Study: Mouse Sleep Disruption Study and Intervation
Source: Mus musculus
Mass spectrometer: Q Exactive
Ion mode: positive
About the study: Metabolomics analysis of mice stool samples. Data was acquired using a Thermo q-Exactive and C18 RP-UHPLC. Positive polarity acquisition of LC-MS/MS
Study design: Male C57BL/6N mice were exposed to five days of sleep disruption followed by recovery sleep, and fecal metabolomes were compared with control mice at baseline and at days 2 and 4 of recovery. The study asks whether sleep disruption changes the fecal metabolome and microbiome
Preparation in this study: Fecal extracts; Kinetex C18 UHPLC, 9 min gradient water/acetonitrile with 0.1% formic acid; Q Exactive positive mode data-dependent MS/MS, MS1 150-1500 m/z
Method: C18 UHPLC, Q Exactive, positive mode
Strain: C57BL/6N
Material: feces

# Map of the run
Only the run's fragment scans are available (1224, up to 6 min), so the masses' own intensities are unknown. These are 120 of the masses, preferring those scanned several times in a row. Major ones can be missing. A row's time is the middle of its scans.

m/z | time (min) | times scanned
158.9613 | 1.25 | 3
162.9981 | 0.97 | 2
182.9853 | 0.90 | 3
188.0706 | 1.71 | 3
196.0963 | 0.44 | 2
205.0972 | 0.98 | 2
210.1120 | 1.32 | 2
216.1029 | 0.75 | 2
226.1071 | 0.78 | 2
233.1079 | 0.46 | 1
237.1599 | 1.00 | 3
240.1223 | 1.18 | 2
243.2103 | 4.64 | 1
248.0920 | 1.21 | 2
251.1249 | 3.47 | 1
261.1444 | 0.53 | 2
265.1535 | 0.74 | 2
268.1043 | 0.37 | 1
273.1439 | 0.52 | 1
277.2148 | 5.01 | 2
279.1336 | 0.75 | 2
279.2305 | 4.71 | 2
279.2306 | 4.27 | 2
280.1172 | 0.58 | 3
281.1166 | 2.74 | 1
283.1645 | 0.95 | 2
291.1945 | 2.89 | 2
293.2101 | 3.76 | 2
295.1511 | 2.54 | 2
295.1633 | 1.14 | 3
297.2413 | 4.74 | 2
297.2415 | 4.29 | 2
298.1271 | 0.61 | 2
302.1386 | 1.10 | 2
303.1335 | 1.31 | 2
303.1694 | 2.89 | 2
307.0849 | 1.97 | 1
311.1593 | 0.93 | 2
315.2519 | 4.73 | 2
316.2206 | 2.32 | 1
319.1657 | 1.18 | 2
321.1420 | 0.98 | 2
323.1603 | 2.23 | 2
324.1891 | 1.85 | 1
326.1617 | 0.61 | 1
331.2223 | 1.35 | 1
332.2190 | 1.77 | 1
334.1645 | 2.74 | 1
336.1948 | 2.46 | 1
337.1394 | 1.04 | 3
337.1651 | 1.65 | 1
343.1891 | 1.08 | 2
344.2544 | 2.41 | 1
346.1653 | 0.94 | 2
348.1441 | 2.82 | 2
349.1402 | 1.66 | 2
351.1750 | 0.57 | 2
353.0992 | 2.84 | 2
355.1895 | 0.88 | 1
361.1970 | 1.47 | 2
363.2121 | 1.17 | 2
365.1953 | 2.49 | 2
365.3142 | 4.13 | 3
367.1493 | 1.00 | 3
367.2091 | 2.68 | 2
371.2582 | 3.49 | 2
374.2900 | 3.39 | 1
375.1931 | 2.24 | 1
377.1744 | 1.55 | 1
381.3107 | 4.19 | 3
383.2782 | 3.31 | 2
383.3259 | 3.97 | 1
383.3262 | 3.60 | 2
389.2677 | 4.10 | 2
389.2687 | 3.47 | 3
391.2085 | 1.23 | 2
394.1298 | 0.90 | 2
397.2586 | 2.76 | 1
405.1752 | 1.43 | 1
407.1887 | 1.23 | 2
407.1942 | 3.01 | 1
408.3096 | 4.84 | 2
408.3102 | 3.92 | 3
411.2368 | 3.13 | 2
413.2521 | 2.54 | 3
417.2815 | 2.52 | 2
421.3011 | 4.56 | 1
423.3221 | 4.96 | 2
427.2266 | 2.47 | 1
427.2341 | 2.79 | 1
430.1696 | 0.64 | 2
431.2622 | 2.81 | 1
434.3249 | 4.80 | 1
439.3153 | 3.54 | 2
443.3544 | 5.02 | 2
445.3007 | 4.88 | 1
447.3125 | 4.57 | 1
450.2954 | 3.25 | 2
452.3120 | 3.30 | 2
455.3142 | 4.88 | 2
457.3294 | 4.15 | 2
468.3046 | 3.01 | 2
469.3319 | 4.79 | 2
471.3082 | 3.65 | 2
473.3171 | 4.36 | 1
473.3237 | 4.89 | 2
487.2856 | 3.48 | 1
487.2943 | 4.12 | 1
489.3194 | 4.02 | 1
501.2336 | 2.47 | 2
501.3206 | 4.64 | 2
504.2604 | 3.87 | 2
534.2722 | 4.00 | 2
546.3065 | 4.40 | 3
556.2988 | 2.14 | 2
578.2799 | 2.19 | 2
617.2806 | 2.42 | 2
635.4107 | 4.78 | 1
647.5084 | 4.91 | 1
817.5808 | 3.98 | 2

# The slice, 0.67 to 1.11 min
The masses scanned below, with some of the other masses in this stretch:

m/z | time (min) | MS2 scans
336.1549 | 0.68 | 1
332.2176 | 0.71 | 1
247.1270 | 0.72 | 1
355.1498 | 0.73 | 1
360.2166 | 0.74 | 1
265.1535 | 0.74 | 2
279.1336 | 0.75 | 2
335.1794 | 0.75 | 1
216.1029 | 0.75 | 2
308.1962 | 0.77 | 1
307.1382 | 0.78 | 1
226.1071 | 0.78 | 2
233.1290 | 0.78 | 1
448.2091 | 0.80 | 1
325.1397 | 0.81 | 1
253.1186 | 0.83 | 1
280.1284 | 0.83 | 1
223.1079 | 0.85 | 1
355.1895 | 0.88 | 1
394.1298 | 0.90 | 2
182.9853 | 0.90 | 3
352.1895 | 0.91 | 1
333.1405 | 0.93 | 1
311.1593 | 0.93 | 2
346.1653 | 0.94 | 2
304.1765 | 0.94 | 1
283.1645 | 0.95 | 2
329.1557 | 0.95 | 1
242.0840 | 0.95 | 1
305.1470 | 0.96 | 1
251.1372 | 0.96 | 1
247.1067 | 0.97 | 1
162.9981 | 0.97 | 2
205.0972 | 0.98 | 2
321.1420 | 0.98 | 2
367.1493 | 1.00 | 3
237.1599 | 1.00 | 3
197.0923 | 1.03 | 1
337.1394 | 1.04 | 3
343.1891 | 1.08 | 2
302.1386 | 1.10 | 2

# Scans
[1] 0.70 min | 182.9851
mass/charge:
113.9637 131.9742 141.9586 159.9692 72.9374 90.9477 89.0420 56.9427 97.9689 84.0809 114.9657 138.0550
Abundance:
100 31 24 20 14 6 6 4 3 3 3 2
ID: Reads as inorganic or metal-containing ion.

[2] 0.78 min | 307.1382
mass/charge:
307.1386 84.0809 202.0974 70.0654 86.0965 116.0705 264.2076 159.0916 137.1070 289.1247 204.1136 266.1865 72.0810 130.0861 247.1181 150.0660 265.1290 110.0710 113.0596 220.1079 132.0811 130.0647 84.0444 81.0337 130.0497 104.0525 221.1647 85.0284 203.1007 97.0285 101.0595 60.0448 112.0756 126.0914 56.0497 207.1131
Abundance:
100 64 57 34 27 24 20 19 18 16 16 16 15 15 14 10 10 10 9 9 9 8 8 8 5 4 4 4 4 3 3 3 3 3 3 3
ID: Precursor loses C2H2O to 265.1290, C2H4O2 to 247.1181. Fragments with one fitting formula: 159.0916 C10H11N2+, 137.1070 C8H13N2+, 132.0811 C9H10N+, 130.0647 C9H8N+, 130.0497 C5H8NO3+, 116.0705 C5H10NO2+, 86.0965 C5H12N+, 85.0284 C4H5O2+, 84.0809 C5H10N+, 84.0444 C4H6NO+, 72.0810 C4H10N+, 70.0654 C4H8N+, 60.0448 C2H6NO+. Candidate ion formulas, none certain: C14H19N4O4+ 0.43.

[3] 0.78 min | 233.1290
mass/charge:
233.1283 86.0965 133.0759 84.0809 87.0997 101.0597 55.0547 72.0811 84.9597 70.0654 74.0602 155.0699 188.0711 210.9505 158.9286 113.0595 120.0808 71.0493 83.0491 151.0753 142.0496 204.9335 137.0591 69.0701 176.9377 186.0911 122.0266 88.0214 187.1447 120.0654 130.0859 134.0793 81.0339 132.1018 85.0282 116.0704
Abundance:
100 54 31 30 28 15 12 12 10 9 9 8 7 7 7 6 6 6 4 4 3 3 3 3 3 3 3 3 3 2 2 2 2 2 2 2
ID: Likely formula C13H16N2O2 ([M+H]+, ion C13H17N2O2+).
Peaks:
  55.0547 = C4H7+
  69.0701 = C5H9+
  70.0654 = C4H8N+
  71.0493 = C4H7O+
  72.0811 = C4H10N+
  74.0602 = C3H8NO+
  81.0339 = C5H5O+
  83.0491 = C5H7O+
  84.0809 = C5H10N+
  85.0282 = C4H5O2+
  86.0965 = C5H12N+
  101.0597 = C5H9O2+
  113.0595 = C6H9O2+
  116.0704 = C5H10NO2+
  120.0808 = C8H10N+
  133.0759 = C8H9N2+
  137.0591 = C8H9O2+ (C5H8N2 lost)
  151.0753 = C9H11O2+ (C4H6N2 lost)
  186.0911 = C12H12NO+ (CH5NO lost)
  188.0711 = C11H10NO2+ (C2H7N lost)
  233.1283 = precursor

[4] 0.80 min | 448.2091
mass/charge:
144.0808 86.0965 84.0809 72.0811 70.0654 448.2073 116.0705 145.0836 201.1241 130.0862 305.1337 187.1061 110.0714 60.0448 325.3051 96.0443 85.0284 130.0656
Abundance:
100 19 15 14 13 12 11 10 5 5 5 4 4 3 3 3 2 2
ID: Fragments with one fitting formula: 144.0808 C10H10N+, 116.0705 C5H10NO2+, 86.0965 C5H12N+, 84.0809 C5H10N+, 72.0811 C4H10N+, 70.0654 C4H8N+.

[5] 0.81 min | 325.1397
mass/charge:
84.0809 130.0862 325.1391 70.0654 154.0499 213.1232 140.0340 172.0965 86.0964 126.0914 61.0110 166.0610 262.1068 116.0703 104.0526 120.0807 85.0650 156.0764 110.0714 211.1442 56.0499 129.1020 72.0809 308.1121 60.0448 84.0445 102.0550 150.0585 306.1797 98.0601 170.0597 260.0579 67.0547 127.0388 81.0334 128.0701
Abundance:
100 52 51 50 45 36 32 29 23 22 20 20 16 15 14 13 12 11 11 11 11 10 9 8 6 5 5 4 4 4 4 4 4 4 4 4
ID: Candidate ion formulas, none certain: C15H21N2O6+ 0.60. The first would be C15H20N2O6 as [M+H]+. Assuming C15H21N2O6+: assigned product ions: 308.1121 C15H18NO6+, 262.1068 C14H16NO4+, 213.1232 C10H17N2O3+, 211.1442 C11H19N2O2+, 172.0965 C8H14NO3+, 170.0597 C11H8NO+, 154.0499 C7H8NO3+, 140.0340 C6H6NO3+, 129.1020 C6H13N2O+, 126.0914 C7H12NO+, 120.0807 C8H10N+, 116.0703 C5H10NO2+, 102.0550 C4H8NO2+, 98.0601 C5H8NO+, 86.0964 C5H12N+, 85.0650 C5H9O+, 84.0809 C5H10N+, 84.0445 C4H6NO+, 72.0809 C4H10N+, 70.0654 C4H8N+, 60.0448 C2H6NO+, 56.0499 C3H6N+.

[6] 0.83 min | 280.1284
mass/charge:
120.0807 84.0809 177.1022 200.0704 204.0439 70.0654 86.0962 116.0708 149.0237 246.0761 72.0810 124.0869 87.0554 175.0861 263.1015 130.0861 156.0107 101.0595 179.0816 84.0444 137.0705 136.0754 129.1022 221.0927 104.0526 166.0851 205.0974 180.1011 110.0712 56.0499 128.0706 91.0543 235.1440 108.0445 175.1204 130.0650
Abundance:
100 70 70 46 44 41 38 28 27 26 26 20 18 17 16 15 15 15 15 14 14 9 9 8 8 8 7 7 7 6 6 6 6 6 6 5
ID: Likely formula C13H17N3O4 ([M+H]+, ion C13H18N3O4+). Likely class: Carboxylic acids and derivatives.
Chance of each structure for C13H17N3O4 [M+H]+:
  asparaginyl-phenylalanine, NC(=O)CC(N)C(=O)NC(Cc1ccccc1)C(=O)O 12%
  Gly-Phe-Gly, NCC(=O)NC(Cc1ccccc1)C(=O)NCC(=O)O 5%
  not listed 83%
Peaks:
  56.0499 = C3H6N+
  70.0654 = C4H8N+
  72.0810 = C4H10N+
  84.0444 = C4H6NO+
  84.0809 = C5H10N+
  86.0962 = C5H12N+
  87.0554 = C3H7N2O+
  91.0543 = C7H7+
  101.0595 = C5H9O2+
  108.0445 = C6H6NO+
  110.0712 = C5H8N3+
  116.0708 = C5H10NO2+
  120.0807 = C8H10N+
  124.0869 = C6H10N3+
  128.0706 = C6H10NO2+
  129.1022 = C6H13N2O+
  130.0650 = C9H8N+
  136.0754 = C8H10NO+
  137.0705 = C7H9N2O+
  149.0237 = C8H5O3+
  166.0851 = C9H12NO2+
  175.0861 = C10H11N2O+
  177.1022 = C10H13N2O+
  179.0816 = C9H11N2O2+
  180.1011 = C10H14NO2+
  200.0704 = C12H10NO2+
  205.0974 = C11H13N2O2+ (C2H5NO2 lost)
  221.0927 = C11H13N2O3+ (C2H5NO lost)
  263.1015 = C13H15N2O4+ (NH3 lost)

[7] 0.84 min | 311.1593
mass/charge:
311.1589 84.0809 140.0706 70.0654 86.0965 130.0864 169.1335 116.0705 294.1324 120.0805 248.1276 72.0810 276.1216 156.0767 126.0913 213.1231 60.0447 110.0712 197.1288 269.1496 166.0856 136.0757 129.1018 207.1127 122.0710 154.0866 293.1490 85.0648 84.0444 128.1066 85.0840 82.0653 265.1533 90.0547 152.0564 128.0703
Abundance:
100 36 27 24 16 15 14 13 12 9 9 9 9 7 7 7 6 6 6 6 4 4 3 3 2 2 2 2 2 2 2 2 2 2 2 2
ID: Likely formula C15H22N2O5 ([M+H]+, ion C15H23N2O5+).
Peaks:
  60.0447 = C2H6NO+
  70.0654 = C4H8N+
  72.0810 = C4H10N+
  82.0653 = C5H8N+
  84.0444 = C4H6NO+
  84.0809 = C5H10N+
  85.0648 = C5H9O+
  86.0965 = C5H12N+
  90.0547 = C3H8NO2+
  116.0705 = C5H10NO2+
  120.0805 = C8H10N+
  126.0913 = C7H12NO+
  128.0703 = C6H10NO2+
  128.1066 = C7H14NO+
  129.1018 = C6H13N2O+
  136.0757 = C8H10NO+
  140.0706 = C7H10NO2+
  154.0866 = C8H12NO2+
  166.0856 = C9H12NO2+
  169.1335 = C9H17N2O+
  197.1288 = C10H17N2O2+
  207.1127 = C11H15N2O2+
  213.1231 = C10H17N2O3+ (C5H6O2 lost)
  248.1276 = C14H18NO3+ (CH5NO2 lost)
  265.1533 = C14H21N2O3+ (CH2O2 lost)
  269.1496 = C13H21N2O4+ (C2H2O lost)
  276.1216 = C15H18NO4+ (H2O + NH3 lost)
  293.1490 = C15H21N2O4+ (H2O lost)
  294.1324 = C15H20NO5+ (NH3 lost)
  311.1589 = precursor

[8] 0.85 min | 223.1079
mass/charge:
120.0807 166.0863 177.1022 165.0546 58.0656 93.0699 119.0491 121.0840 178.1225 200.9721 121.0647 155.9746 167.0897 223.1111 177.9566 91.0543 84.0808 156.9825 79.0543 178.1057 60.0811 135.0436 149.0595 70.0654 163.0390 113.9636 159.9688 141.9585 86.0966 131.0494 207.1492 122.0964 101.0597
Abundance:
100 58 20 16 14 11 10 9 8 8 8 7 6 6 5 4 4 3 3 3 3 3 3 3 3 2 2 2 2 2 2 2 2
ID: Likely formula C11H14N2O3 ([M+H]+, ion C11H15N2O3+).
Chance of each structure for C11H14N2O3 [M+H]+:
  Glycyl-phenylalanine, NCC(=O)NC(Cc1ccccc1)C(=O)O 11%
  not listed 89%
Peaks:
  58.0656 = C3H8N+
  93.0699 = C7H9+
  119.0491 = C8H7O+
  120.0807 = C8H10N+
  121.0647 = C8H9O+
  165.0546 = C9H9O3+ (C2H6N2 lost)
  166.0863 = C9H12NO2+ (C2H3NO lost)
  177.1022 = C10H13N2O+ (CH2O2 lost)

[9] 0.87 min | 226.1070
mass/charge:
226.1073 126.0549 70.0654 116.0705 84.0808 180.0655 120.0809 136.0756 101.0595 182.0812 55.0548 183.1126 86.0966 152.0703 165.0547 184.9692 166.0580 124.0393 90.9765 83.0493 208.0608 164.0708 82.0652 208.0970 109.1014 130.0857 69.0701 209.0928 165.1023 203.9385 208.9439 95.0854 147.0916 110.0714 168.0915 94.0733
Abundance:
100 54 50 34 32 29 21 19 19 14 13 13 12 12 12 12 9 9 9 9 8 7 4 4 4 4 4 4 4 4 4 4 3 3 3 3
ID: Likely formula C11H15NO4 ([M+H]+, ion C11H16NO4+).
Peaks:
  55.0548 = C4H7+
  69.0701 = C5H9+
  70.0654 = C4H8N+
  82.0652 = C5H8N+
  83.0493 = C5H7O+
  84.0808 = C5H10N+
  86.0966 = C5H12N+
  95.0854 = C7H11+
  101.0595 = C5H9O2+
  109.1014 = C8H13+
  116.0705 = C5H10NO2+
  120.0809 = C8H10N+
  124.0393 = C6H6NO2+
  126.0549 = C6H8NO2+
  136.0756 = C8H10NO+ (C3H6O3 lost)
  152.0703 = C8H10NO2+ (C3H6O2 lost)
  164.0708 = C9H10NO2+ (C2H6O2 lost)
  165.0547 = C9H9O3+ (C2H7NO lost)
  180.0655 = C9H10NO3+ (C2H6O lost)
  182.0812 = C9H12NO3+ (C2H4O lost)
  208.0970 = C11H14NO3+ (H2O lost)
  226.1073 = precursor

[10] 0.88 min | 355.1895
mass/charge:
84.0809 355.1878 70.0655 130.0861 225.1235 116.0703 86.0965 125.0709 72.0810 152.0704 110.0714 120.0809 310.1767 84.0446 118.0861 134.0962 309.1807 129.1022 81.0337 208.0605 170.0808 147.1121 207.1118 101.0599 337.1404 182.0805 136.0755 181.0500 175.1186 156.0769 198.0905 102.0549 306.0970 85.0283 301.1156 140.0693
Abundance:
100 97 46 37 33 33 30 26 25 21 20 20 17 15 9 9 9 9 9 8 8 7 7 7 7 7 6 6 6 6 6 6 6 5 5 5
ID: Fragments with one fitting formula: 147.1121 C6H15N2O2+, 134.0962 C9H12N+, 120.0809 C8H10N+, 118.0861 C5H12NO2+, 116.0703 C5H10NO2+, 102.0549 C4H8NO2+, 86.0965 C5H12N+, 85.0283 C4H5O2+, 84.0809 C5H10N+, 84.0446 C4H6NO+, 72.0810 C4H10N+, 70.0655 C4H8N+. Candidate ion formulas, none certain: C14H31N2O6S+ 0.18.

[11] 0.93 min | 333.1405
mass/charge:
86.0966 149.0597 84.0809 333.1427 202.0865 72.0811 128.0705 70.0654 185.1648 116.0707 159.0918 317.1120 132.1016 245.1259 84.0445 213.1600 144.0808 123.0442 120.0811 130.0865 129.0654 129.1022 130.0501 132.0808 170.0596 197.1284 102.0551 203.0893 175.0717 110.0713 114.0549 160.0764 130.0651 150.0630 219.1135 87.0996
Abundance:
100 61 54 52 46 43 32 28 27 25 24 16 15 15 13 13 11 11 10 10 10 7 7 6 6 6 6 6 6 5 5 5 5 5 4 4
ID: Appears at about the same time as scan 7, and together they fit one molecule, C15H22N2O5, as [M+H]+ there and [M+Na]+ here. Going by this scan only: Fragments with one fitting formula: 144.0808 C10H10N+, 132.0808 C9H10N+, 130.0501 C5H8NO3+, 129.0654 C5H9N2O2+, 120.0811 C8H10N+, 116.0707 C5H10NO2+, 114.0549 C5H8NO2+, 102.0551 C4H8NO2+, 86.0966 C5H12N+, 84.0809 C5H10N+, 84.0445 C4H6NO+, 72.0811 C4H10N+, 70.0654 C4H8N+. Candidate ion formulas, none certain: C12H21N4O7+ 0.11.

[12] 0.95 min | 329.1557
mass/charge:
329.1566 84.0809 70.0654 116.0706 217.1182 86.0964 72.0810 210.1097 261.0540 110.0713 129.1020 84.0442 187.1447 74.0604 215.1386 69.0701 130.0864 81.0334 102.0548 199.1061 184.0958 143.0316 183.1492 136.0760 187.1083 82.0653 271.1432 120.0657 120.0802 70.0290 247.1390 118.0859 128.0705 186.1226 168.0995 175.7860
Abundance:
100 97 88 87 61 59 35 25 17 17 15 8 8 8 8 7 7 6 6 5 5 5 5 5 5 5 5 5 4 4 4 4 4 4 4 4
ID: Fragments with one fitting formula: 116.0706 C5H10NO2+, 102.0548 C4H8NO2+, 86.0964 C5H12N+, 84.0809 C5H10N+, 84.0442 C4H6NO+, 74.0604 C3H8NO+, 72.0810 C4H10N+, 70.0654 C4H8N+, 69.0701 C5H9+.

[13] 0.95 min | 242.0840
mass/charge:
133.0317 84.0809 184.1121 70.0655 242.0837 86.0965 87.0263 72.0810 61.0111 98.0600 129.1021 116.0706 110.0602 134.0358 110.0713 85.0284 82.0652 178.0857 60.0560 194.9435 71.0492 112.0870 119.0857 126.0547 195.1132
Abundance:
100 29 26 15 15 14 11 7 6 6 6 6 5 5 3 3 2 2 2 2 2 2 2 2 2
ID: Fragments with one fitting formula: 116.0706 C5H10NO2+, 86.0965 C5H12N+, 84.0809 C5H10N+, 72.0810 C4H10N+, 70.0655 C4H8N+. Candidate ion formulas, none certain: C11H16NO3S+ 0.46.

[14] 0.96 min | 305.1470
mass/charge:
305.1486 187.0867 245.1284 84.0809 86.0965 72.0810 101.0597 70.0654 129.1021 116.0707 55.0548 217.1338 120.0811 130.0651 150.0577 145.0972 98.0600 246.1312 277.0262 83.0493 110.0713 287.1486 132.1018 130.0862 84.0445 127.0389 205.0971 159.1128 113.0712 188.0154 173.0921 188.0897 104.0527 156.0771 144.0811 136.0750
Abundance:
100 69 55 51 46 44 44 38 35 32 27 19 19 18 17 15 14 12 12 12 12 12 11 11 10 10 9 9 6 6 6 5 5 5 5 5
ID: Tentative composition C14H22N2NaO4+. This ion alone may not settle the call.
Peaks:
  55.0548 = C4H7+
  70.0654 = C4H8N+
  72.0810 = C4H10N+
  83.0493 = C5H7O+
  84.0445 = C4H6NO+
  84.0809 = C5H10N+
  86.0965 = C5H12N+
  98.0600 = C5H8NO+
  101.0597 = C5H9O2+
  113.0712 = C5H9N2O+
  116.0707 = C5H10NO2+
  120.0811 = C8H10N+
  127.0389 = C6H7O3+
  129.1021 = C6H13N2O+
  130.0651 = C9H8N+
  132.1018 = C6H14NO2+
  136.0750 = C8H10NO+
  144.0811 = C10H10N+
  145.0972 = C6H13N2O2+
  156.0771 = C9H11NNa+
  159.1128 = C7H15N2O2+
  173.0921 = C7H13N2O3+
  187.0867 = C11H11N2O+
  205.0971 = C11H13N2O2+
  217.1338 = C13H17N2O+
  245.1284 = C14H17N2O2+
  305.1486 = precursor

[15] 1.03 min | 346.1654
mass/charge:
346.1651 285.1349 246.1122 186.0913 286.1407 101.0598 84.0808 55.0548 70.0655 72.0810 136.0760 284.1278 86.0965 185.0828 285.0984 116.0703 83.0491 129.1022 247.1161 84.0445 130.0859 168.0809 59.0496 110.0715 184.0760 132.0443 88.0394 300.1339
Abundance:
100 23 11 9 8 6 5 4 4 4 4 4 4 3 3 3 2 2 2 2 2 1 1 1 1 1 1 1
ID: Fragments with one fitting formula: 136.0760 C8H10NO+, 116.0703 C5H10NO2+, 86.0965 C5H12N+, 84.0808 C5H10N+, 84.0445 C4H6NO+, 72.0810 C4H10N+, 70.0655 C4H8N+, 55.0548 C4H7+.

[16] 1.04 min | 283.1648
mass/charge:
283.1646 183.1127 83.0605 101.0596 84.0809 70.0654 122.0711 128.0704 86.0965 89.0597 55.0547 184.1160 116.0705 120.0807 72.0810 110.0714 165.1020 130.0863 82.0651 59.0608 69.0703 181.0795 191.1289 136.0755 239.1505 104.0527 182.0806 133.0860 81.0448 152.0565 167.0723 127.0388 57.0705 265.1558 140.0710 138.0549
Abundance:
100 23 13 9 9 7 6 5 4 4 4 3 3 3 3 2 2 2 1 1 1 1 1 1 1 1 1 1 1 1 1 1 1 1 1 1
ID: Tentative composition C14H23N2O4+. This scan alone may not settle the call.
Peaks:
  55.0547 = C4H7+
  59.0608 = C2H7N2+
  69.0703 = C5H9+
  70.0654 = C4H8N+
  72.0810 = C4H10N+
  81.0448 = C4H5N2+
  82.0651 = C5H8N+
  83.0605 = C4H7N2+
  84.0809 = C5H10N+
  86.0965 = C5H12N+
  101.0596 = C5H9O2+
  116.0705 = C5H10NO2+
  120.0807 = C8H10N+
  128.0704 = C6H10NO2+
  136.0755 = C8H10NO+
  165.1020 = C9H13N2O+
  182.0806 = C9H12NO3+
  183.1127 = C9H15N2O2+
  191.1289 = C9H19O4+ (C5H4N2 lost)
  283.1646 = precursor

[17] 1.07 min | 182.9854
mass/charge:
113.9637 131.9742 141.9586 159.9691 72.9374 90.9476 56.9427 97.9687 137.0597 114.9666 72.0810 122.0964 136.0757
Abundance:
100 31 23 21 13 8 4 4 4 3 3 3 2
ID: Reads as inorganic or metal-containing ion.

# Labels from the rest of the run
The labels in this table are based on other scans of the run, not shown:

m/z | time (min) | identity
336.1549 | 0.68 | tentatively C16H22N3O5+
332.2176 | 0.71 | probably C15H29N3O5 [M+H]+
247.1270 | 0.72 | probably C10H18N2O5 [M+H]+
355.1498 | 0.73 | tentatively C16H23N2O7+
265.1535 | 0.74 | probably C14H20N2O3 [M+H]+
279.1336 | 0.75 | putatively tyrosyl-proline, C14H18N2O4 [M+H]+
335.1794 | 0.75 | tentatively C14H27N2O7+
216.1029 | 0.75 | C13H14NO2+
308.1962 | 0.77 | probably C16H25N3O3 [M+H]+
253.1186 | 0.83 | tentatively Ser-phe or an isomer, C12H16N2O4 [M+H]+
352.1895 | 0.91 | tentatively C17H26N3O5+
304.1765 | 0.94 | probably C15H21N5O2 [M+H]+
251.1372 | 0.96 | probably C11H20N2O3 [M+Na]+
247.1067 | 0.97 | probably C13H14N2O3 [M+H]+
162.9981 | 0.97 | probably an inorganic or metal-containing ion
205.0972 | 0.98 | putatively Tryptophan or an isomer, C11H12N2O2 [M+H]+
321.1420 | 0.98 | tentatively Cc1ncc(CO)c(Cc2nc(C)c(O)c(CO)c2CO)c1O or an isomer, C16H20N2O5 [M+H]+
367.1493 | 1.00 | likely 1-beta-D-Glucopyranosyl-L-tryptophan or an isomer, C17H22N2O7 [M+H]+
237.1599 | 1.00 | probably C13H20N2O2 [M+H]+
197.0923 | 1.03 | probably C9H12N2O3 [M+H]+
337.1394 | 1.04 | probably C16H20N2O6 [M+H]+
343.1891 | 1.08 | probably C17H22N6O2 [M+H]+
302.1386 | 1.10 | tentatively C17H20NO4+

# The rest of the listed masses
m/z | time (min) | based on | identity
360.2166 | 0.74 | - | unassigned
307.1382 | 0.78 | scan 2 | unassigned
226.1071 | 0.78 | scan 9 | probably C11H15NO4 [M+H]+
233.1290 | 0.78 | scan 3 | probably C13H16N2O2 [M+H]+
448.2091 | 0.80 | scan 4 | unassigned
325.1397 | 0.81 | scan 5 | unassigned
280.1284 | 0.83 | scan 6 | probably C13H17N3O4 [M+H]+
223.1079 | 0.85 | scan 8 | probably C11H14N2O3 [M+H]+
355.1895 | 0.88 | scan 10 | unassigned
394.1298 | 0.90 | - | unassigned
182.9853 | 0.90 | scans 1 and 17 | probably an inorganic or metal-containing ion
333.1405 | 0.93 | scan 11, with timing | probably [M+Na]+ of the molecule that gives 311.1593 (C15H22N2O5)
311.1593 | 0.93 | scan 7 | probably C15H22N2O5 [M+H]+
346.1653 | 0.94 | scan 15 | unassigned
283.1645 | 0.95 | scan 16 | tentatively C14H23N2O4+
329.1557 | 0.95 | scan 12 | unassigned
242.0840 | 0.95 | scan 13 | unassigned
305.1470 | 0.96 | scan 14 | tentatively C14H22N2NaO4+

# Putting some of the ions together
- At 0.93 min, 2 masses probably come from one molecule, C15H22N2O5: 311.1593 [M+H]+ and 333.1405 [M+Na]+.